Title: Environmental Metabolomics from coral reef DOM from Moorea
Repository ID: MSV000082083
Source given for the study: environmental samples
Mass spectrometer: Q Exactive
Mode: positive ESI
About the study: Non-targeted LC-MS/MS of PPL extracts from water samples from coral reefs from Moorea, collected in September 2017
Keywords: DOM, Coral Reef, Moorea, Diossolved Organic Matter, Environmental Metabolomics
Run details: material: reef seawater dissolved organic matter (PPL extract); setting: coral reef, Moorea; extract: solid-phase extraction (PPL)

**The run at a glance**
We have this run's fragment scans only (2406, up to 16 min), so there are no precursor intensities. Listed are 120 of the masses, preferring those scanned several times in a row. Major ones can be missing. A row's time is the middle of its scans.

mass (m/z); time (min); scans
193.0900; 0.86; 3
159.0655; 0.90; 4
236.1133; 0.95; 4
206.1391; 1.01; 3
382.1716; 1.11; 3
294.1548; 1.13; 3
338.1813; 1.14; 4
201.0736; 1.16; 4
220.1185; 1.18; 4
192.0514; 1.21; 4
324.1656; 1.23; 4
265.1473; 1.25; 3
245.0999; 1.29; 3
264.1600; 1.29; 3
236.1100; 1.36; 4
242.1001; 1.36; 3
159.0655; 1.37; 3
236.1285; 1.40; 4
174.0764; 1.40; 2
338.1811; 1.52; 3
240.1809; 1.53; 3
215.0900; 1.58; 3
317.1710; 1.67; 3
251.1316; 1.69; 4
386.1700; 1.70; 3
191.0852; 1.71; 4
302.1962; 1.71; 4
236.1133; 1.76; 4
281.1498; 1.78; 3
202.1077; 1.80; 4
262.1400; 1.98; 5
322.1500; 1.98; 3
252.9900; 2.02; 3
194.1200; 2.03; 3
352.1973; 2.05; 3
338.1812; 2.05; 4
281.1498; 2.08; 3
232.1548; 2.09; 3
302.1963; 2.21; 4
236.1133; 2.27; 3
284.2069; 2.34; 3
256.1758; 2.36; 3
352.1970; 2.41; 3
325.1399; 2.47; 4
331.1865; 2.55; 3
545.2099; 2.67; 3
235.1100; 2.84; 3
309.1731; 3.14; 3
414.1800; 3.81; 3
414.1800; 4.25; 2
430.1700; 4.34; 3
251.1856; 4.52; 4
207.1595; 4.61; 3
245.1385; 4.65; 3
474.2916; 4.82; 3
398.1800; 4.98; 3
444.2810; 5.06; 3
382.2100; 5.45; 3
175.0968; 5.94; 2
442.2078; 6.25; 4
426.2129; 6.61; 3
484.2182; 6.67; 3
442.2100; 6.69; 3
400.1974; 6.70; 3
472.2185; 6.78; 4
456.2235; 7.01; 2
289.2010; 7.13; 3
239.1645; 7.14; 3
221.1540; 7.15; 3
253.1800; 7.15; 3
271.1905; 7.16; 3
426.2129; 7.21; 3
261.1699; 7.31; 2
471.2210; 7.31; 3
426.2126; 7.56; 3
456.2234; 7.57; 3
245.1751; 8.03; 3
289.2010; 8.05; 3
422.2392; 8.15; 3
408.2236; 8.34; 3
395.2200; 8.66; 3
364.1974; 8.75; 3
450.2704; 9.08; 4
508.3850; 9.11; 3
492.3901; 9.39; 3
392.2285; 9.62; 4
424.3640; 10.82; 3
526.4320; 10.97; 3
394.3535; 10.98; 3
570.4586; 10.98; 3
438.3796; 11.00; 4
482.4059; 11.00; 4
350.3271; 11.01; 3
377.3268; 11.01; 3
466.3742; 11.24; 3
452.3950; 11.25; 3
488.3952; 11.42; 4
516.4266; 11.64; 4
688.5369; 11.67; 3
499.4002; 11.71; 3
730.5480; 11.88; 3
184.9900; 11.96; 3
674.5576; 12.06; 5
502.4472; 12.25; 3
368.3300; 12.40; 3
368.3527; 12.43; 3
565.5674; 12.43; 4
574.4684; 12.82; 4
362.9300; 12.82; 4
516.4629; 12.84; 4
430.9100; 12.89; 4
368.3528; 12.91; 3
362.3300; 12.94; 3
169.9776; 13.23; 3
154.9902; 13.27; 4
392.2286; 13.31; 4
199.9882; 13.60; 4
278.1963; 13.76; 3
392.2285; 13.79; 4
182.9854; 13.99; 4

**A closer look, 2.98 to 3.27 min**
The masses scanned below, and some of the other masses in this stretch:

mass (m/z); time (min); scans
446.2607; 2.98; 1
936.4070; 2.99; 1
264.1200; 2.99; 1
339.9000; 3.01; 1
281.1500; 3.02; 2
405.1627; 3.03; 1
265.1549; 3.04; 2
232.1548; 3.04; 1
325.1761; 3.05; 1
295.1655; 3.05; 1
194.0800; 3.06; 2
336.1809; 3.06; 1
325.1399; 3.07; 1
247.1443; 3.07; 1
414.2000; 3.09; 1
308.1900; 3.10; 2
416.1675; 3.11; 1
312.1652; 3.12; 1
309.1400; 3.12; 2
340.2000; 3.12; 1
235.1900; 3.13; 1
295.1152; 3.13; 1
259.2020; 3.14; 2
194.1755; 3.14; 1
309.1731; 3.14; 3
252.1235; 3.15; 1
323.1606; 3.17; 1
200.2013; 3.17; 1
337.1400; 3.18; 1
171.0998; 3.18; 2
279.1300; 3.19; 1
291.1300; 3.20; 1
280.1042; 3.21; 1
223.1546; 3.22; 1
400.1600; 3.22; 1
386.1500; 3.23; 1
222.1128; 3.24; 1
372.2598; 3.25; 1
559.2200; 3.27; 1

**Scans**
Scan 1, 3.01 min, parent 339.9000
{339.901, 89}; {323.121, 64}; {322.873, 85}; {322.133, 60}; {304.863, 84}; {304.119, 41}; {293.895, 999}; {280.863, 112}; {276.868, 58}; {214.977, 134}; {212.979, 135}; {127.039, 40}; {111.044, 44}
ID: Likely inorganic or metal-containing ion. (p = 0.80)

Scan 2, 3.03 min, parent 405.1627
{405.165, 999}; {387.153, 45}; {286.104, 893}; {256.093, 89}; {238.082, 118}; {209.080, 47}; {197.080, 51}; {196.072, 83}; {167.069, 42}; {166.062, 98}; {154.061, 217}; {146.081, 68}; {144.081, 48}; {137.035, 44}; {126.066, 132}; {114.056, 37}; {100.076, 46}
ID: Fragments with one fitting formula: 154.061 C6H8N3O2+, 146.081 C6H12NO3+, 144.081 C10H10N+, 126.066 C5H8N3O+, 100.076 C5H10NO+. Ranked ion formulas (unconfirmed): C15H25N4O9+ 0.41. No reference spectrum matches.

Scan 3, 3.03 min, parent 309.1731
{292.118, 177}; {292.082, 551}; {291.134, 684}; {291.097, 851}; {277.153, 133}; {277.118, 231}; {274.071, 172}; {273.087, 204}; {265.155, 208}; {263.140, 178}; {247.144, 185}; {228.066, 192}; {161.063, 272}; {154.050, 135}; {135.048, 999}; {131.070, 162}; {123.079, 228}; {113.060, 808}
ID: Fragments with one fitting formula: 131.070 C6H11O3+. Formula: undetermined. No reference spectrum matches.

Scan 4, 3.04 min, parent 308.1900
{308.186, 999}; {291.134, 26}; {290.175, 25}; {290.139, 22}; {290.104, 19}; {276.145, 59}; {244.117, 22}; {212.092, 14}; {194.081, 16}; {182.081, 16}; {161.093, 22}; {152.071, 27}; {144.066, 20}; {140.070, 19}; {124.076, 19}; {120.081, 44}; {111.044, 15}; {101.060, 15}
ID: Fragments with one fitting formula: 120.081 C8H10N+, 101.060 C5H9O2+. Often a marker: 120.081 (phenylalanine immonium); isomers are possible. Formula: undetermined. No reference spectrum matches.

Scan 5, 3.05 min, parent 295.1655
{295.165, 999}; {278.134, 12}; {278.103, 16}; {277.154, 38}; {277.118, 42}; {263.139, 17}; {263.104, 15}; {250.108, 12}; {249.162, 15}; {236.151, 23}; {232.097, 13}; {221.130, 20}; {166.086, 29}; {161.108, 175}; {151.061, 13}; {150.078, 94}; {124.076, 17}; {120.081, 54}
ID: Tentative composition C15H23N2O4+. (p = 0.88).
Assigned peaks:
- 295.165 C15H23N2O4+ (precursor)
- 277.154 C15H21N2O3+ loss of H2O
- 263.139 C14H19N2O3+ loss of CH4O
- 250.108 C13H16NO4+ loss of C2H7N
- 232.097 C13H14NO3+
- 166.086 C9H12NO2+ loss of C6H11NO2
- 161.108 C10H13N2+ loss of C5H10O4
- 124.076 C7H10NO+ loss of C8H13NO3
- 120.081 C8H10N+ loss of C7H13NO4

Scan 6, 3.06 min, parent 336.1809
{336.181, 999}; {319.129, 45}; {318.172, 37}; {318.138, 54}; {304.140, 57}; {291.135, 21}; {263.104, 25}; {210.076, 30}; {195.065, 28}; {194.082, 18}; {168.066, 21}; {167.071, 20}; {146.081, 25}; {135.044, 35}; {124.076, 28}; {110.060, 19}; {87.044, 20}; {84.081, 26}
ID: Ion formula C18H26NO5+; adduct and structure open. This scan alone may not settle the call. (p = 0.91).
Assigned peaks:
- 336.181 C18H26NO5+ (precursor)
- 318.172 C18H24NO4+ loss of H2O
- 210.076 C10H12NO4+ loss of C8H14O
- 195.065 C10H11O4+ loss of C8H15NO
- 194.082 C10H12NO3+ loss of C8H14O2
- 168.066 C8H10NO3+ loss of C10H16O2
- 167.071 C9H11O3+ loss of C9H15NO2
- 146.081 C6H12NO3+ loss of C12H14O2
- 135.044 C8H7O2+
- 124.076 C7H10NO+
- 110.060 C6H8NO+
- 87.044 C4H7O2+
- 84.081 C5H10N+

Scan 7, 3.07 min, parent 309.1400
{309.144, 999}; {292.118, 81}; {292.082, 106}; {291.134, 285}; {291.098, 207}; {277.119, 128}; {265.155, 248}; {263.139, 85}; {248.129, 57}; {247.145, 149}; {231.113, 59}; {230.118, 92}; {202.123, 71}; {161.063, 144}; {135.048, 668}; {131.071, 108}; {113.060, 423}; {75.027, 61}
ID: Likely calcium adduct ion: CaC10H27N3O3S+. (p = 0.53)

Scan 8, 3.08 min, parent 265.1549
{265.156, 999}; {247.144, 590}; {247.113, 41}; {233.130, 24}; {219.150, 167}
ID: Ion formula C14H21N2O3+; adduct and structure open. (p = 1.00).
Assigned peaks:
- 265.156 C14H21N2O3+ (precursor)
- 247.144 C14H19N2O2+ loss of H2O
- 233.130 C13H17N2O2+ loss of CH4O
- 219.150 C13H19N2O+ loss of CH2O2

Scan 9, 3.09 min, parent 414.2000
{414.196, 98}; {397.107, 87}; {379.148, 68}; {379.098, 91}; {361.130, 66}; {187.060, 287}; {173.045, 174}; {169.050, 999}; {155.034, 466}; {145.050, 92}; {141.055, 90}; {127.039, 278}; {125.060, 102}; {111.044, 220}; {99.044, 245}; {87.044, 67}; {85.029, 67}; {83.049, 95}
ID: Fragments with one fitting formula: 173.045 C7H9O5+, 169.050 C8H9O4+, 155.034 C7H7O4+, 145.050 C6H9O4+, 141.055 C7H9O3+, 127.039 C6H7O3+, 125.060 C7H9O2+, 111.044 C6H7O2+, 99.044 C5H7O2+, 87.044 C4H7O2+, 85.029 C4H5O2+, 83.049 C5H7O+. Formula: undetermined. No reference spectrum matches.

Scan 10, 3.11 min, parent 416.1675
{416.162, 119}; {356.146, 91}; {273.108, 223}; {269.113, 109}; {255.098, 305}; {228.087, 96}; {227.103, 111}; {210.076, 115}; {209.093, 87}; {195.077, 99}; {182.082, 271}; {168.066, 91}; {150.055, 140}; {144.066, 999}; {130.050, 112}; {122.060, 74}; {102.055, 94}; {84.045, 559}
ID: Ranked ion formulas (unconfirmed): C17H26N3O9+ 0.83. Top candidate: [M+H]+ of C17H25N3O9. Under C17H26N3O9+: peaks explained: 356.146 C15H22N3O7+, 273.108 C11H17N2O6+, 269.113 C12H17N2O5+, 255.098 C11H15N2O5+, 228.087 C10H14NO5+, 227.103 C10H15N2O4+, 210.076 C10H12NO4+, 209.093 C10H13N2O3+, 195.077 C9H11N2O3+, 182.082 C9H12NO3+, 168.066 C8H10NO3+, 150.055 C8H8NO2+, 144.066 C6H10NO3+, 130.050 C5H8NO3+, 122.060 C7H8NO+, 102.055 C4H8NO2+, 84.045 C4H6NO+. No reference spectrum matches.

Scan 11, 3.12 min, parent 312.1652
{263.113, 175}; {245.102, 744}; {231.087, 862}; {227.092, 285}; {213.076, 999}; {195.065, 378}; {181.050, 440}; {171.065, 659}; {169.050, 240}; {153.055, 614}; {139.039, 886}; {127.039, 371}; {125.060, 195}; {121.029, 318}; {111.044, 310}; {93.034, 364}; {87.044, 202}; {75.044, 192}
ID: Ion C12H26NO8+, likely [M+NH4]+ of C12H22O8; structure open. (p = 0.92).
Assigned peaks:
- 263.113 C11H19O7+
- 245.102 C11H17O6+
- 231.087 C10H15O6+
- 227.092 C11H15O5+
- 213.076 C10H13O5+
- 195.065 C10H11O4+
- 181.050 C9H9O4+
- 171.065 C8H11O4+
- 169.050 C8H9O4+
- 153.055 C8H9O3+
- 139.039 C7H7O3+
- 127.039 C6H7O3+
- 125.060 C7H9O2+
- 121.029 C7H5O2+
- 111.044 C6H7O2+
- 93.034 C6H5O+
- 87.044 C4H7O2+
- 75.044 C3H7O2+

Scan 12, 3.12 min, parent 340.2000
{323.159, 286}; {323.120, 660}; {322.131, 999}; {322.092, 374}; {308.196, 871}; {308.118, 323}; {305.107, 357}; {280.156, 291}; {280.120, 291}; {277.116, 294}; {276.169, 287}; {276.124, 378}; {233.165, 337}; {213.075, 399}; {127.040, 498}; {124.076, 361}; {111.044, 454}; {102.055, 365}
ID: Fragments with one fitting formula: 127.040 C6H7O3+, 124.076 C7H10NO+, 111.044 C6H7O2+, 102.055 C4H8NO2+. Formula: undetermined. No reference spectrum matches.

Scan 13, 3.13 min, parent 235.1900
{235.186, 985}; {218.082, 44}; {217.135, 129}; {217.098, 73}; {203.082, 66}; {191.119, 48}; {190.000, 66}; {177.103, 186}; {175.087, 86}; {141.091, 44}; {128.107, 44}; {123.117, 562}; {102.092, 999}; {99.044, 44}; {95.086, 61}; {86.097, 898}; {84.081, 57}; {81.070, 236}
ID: Fragments with one fitting formula: 86.097 C5H12N+, 84.081 C5H10N+. Often a marker: 86.097 (leucine or isoleucine immonium); isomers are possible. Formula: undetermined. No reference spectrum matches.

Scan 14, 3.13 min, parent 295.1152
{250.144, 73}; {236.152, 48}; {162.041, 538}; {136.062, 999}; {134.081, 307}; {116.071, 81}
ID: Ion C11H15N6O4+, likely [M+H]+ of C11H14N6O4; structure open. (p = 0.87).
Candidates for C11H14N6O4 [M+H]+, with the chance of each:
- NC(=O)Nc1ncnc2c1ncn2C1CC(O)C(CO)O1: 0.09
- O=C(Nc1ncnc2nc[nH]c12)NC1COC(CO)C1O (in silico): 0.03
- something else: 0.88
Assigned peaks:
- 162.041 C6H4N5O+ loss of C5H11NO3
- 136.062 C5H6N5+ loss of C6H9NO4
- 134.081 C5H12NO3+ loss of C6H3N5O
- 116.071 C5H10NO2+ loss of C6H5N5O2

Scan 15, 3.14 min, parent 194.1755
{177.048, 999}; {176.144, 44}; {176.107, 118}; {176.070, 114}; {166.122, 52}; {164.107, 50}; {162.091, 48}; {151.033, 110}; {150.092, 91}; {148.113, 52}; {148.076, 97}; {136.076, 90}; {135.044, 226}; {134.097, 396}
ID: Formula: undetermined. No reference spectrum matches.

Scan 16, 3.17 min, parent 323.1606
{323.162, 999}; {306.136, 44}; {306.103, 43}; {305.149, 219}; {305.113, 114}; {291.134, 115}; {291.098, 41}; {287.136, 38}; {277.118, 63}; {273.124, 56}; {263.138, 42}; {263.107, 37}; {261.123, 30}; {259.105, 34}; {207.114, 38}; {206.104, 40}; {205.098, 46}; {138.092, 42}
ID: Tentative composition C16H23N2O5+. (p = 0.89).
Assigned peaks:
- 323.162 C16H23N2O5+ (precursor)
- 305.149 C16H21N2O4+ loss of H2O
- 291.134 C15H19N2O4+ loss of CH4O
- 273.124 C15H17N2O3+
- 261.123 C14H17N2O3+ loss of C2H6O2
- 207.114 C11H15N2O2+ loss of C5H8O3
- 205.098 C11H13N2O2+ loss of C5H10O3
- 138.092 C8H12NO+ loss of C8H11NO4

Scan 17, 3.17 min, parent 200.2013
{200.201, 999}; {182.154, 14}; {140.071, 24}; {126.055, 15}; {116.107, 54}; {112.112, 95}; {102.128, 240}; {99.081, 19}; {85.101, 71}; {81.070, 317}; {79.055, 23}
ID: Ion formula C12H26NO+; adduct and structure open. (p = 0.96).
Assigned peaks:
- 200.201 C12H26NO+ (precursor)
- 116.107 C6H14NO+ loss of C6H12
- 112.112 C7H14N+ loss of C5H12O
- 102.128 C6H16N+ loss of C6H10O
- 99.081 C6H11O+ loss of C6H15N
- 85.101 C6H13+ loss of C6H13NO
- 81.070 C6H9+
- 79.055 C6H7+

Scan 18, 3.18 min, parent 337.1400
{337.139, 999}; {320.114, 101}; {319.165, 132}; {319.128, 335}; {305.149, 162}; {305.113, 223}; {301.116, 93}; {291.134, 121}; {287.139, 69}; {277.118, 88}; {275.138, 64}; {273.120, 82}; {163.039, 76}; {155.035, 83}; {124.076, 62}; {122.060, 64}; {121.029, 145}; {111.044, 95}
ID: Tentative composition C16H21N2O6+. (p = 0.85).
Assigned peaks:
- 337.139 C16H21N2O6+ (precursor)
- 320.114 C16H18NO6+ loss of NH3
- 319.128 C16H19N2O5+ loss of H2O
- 305.113 C15H17N2O5+ loss of CH4O
- 291.134 C15H19N2O4+ loss of CH2O2
- 277.118 C14H17N2O4+ loss of C2H4O2
- 163.039 C9H7O3+ loss of C7H14N2O3
- 155.035 C7H7O4+ loss of C9H14N2O2
- 124.076 C7H10NO+
- 122.060 C7H8NO+
- 121.029 C7H5O2+
- 111.044 C6H7O2+

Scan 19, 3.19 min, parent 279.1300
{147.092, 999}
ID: Ranked ion formulas (unconfirmed): C9H19N4O6+ 0.32. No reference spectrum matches.

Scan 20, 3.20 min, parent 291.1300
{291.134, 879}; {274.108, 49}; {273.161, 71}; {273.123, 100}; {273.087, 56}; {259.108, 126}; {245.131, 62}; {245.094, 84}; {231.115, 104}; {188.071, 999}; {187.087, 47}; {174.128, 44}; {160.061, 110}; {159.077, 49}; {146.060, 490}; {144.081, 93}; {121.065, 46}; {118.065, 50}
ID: Fragments with one fitting formula: 160.061 C6H10NO4+, 118.065 C8H8N+. Formula: undetermined. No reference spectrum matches.

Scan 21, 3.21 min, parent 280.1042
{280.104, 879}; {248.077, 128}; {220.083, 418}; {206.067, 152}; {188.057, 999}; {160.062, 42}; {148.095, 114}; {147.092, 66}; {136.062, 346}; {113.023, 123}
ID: Ion C11H14N5O4+, likely [M+H]+ of C11H13N5O4; structure open. (p = 0.97). Likely class: Carboxylic acids and derivatives.
Candidates for C11H13N5O4 [M+H]+, with the chance of each:
- COC(=O)CC(Nc1ncnc2nc[nH]c12)C(=O)OC (in silico): 0.17
- something else: 0.83
Assigned peaks:
- 280.104 C11H14N5O4+ (precursor)
- 248.077 C10H10N5O3+ loss of CH4O
- 220.083 C9H10N5O2+ loss of C2H4O2
- 206.067 C8H8N5O2+ loss of C3H6O2
- 188.057 C8H6N5O+ loss of C3H8O3
- 160.062 C7H6N5+ loss of C4H8O4
- 147.092 C9H11N2+ loss of C2H3N3O4
- 136.062 C5H6N5+ loss of C6H8O4
- 113.023 C5H5O3+ loss of C6H9N5O

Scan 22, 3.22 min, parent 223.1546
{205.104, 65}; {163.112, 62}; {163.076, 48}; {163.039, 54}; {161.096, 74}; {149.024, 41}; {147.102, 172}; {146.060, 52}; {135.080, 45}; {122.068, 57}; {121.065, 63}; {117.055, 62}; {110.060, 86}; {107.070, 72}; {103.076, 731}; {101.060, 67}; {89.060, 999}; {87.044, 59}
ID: Fragments with one fitting formula: 147.102 C7H15O3+, 110.060 C6H8NO+, 107.070 C4H11O3+, 103.076 C5H11O2+, 89.060 C4H9O2+. Often a marker: 89.060 (polyethylene glycol unit); isomers are possible. Ranked ion formulas (unconfirmed): C10H23O5+ 0.47. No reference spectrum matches.

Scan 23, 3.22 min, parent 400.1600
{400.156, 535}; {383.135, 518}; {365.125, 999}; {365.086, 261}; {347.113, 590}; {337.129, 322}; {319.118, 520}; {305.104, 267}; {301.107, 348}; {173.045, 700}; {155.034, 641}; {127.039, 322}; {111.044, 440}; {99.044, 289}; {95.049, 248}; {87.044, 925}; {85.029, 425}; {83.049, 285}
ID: Ranked ion formulas (unconfirmed): C18H26NO9+ 0.90. Under C18H26NO9+: assigned ions: 383.135 C18H23O9+, 365.125 C18H21O8+, 347.113 C18H19O7+, 337.129 C17H21O7+, 319.118 C17H19O6+, 301.107 C17H17O5+, 173.045 C7H9O5+, 155.034 C7H7O4+, 127.039 C6H7O3+, 111.044 C6H7O2+, 99.044 C5H7O2+, 95.049 C6H7O+, 87.044 C4H7O2+, 85.029 C4H5O2+, 83.049 C5H7O+. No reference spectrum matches.

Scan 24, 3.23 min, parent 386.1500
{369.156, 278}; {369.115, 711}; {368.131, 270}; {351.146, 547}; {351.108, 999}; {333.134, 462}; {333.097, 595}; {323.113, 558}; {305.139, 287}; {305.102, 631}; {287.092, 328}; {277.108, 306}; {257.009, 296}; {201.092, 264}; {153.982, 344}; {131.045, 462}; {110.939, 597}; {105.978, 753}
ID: Likely calcium adduct ion: CaC16H28NO7+. (p = 0.64)

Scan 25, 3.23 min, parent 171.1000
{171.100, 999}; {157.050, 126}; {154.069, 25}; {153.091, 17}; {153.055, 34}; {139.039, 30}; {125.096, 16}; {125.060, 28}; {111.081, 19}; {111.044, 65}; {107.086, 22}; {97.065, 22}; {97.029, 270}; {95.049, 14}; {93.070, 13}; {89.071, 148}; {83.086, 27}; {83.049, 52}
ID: Fragments with one fitting formula: 125.096 C8H13O+, 125.060 C7H9O2+, 111.081 C7H11O+, 111.044 C6H7O2+, 107.086 C8H11+, 97.065 C6H9O+, 97.029 C5H5O2+, 95.049 C6H7O+, 83.086 C6H11+, 83.049 C5H7O+. Formula: undetermined. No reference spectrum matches.

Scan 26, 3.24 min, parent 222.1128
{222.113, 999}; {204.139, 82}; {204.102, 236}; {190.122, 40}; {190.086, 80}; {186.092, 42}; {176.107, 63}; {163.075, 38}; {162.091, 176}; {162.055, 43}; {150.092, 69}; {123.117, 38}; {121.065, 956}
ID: Ion formula C12H16NO3+; adduct and structure open. (p = 1.00).
Assigned peaks:
- 222.113 C12H16NO3+ (precursor)
- 204.102 C12H14NO2+ loss of H2O
- 190.086 C11H12NO2+ loss of CH4O
- 186.092 C12H12NO+ loss of 2 H2O
- 176.107 C11H14NO+ loss of CH2O2
- 163.075 C10H11O2+ loss of C2H5NO
- 162.091 C10H12NO+ loss of C2H4O2
- 162.055 C9H8NO2+ loss of C3H8O
- 150.092 C9H12NO+ loss of C3H4O2
- 123.117 C9H15+ loss of C3HNO3
- 121.065 C8H9O+ loss of C4H7NO2

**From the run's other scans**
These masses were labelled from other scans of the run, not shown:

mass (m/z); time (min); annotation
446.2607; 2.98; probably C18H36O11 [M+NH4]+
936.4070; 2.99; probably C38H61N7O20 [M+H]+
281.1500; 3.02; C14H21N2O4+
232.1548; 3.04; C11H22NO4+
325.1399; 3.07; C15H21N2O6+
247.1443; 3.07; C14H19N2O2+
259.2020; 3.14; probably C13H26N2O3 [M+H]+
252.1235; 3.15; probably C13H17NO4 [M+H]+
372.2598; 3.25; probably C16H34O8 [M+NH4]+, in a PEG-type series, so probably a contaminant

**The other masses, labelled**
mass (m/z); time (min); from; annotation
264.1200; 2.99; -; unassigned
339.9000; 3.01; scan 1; probably an inorganic or metal-containing ion
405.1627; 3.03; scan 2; unassigned
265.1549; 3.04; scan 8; C14H21N2O3+
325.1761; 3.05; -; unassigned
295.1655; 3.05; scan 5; tentatively C15H23N2O4+
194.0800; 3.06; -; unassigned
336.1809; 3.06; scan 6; probably C18H26NO5+
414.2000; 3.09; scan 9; unassigned
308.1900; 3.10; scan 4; unassigned
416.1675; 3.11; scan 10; unassigned
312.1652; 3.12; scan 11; probably C12H22O8 [M+NH4]+
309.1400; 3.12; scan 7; probably a calcium adduct ion
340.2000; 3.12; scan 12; unassigned
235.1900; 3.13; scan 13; unassigned
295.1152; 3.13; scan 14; probably C11H14N6O4 [M+H]+
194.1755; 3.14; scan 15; unassigned
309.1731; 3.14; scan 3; unassigned
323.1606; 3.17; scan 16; tentatively C16H23N2O5+
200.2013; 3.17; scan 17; C12H26NO+
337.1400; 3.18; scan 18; tentatively C16H21N2O6+
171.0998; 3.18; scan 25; unassigned
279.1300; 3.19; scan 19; unassigned
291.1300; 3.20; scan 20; unassigned
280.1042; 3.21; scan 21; probably C11H13N5O4 [M+H]+
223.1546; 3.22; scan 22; unassigned
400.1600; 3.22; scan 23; unassigned
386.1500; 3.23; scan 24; probably a calcium adduct ion
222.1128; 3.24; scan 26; C12H16NO3+
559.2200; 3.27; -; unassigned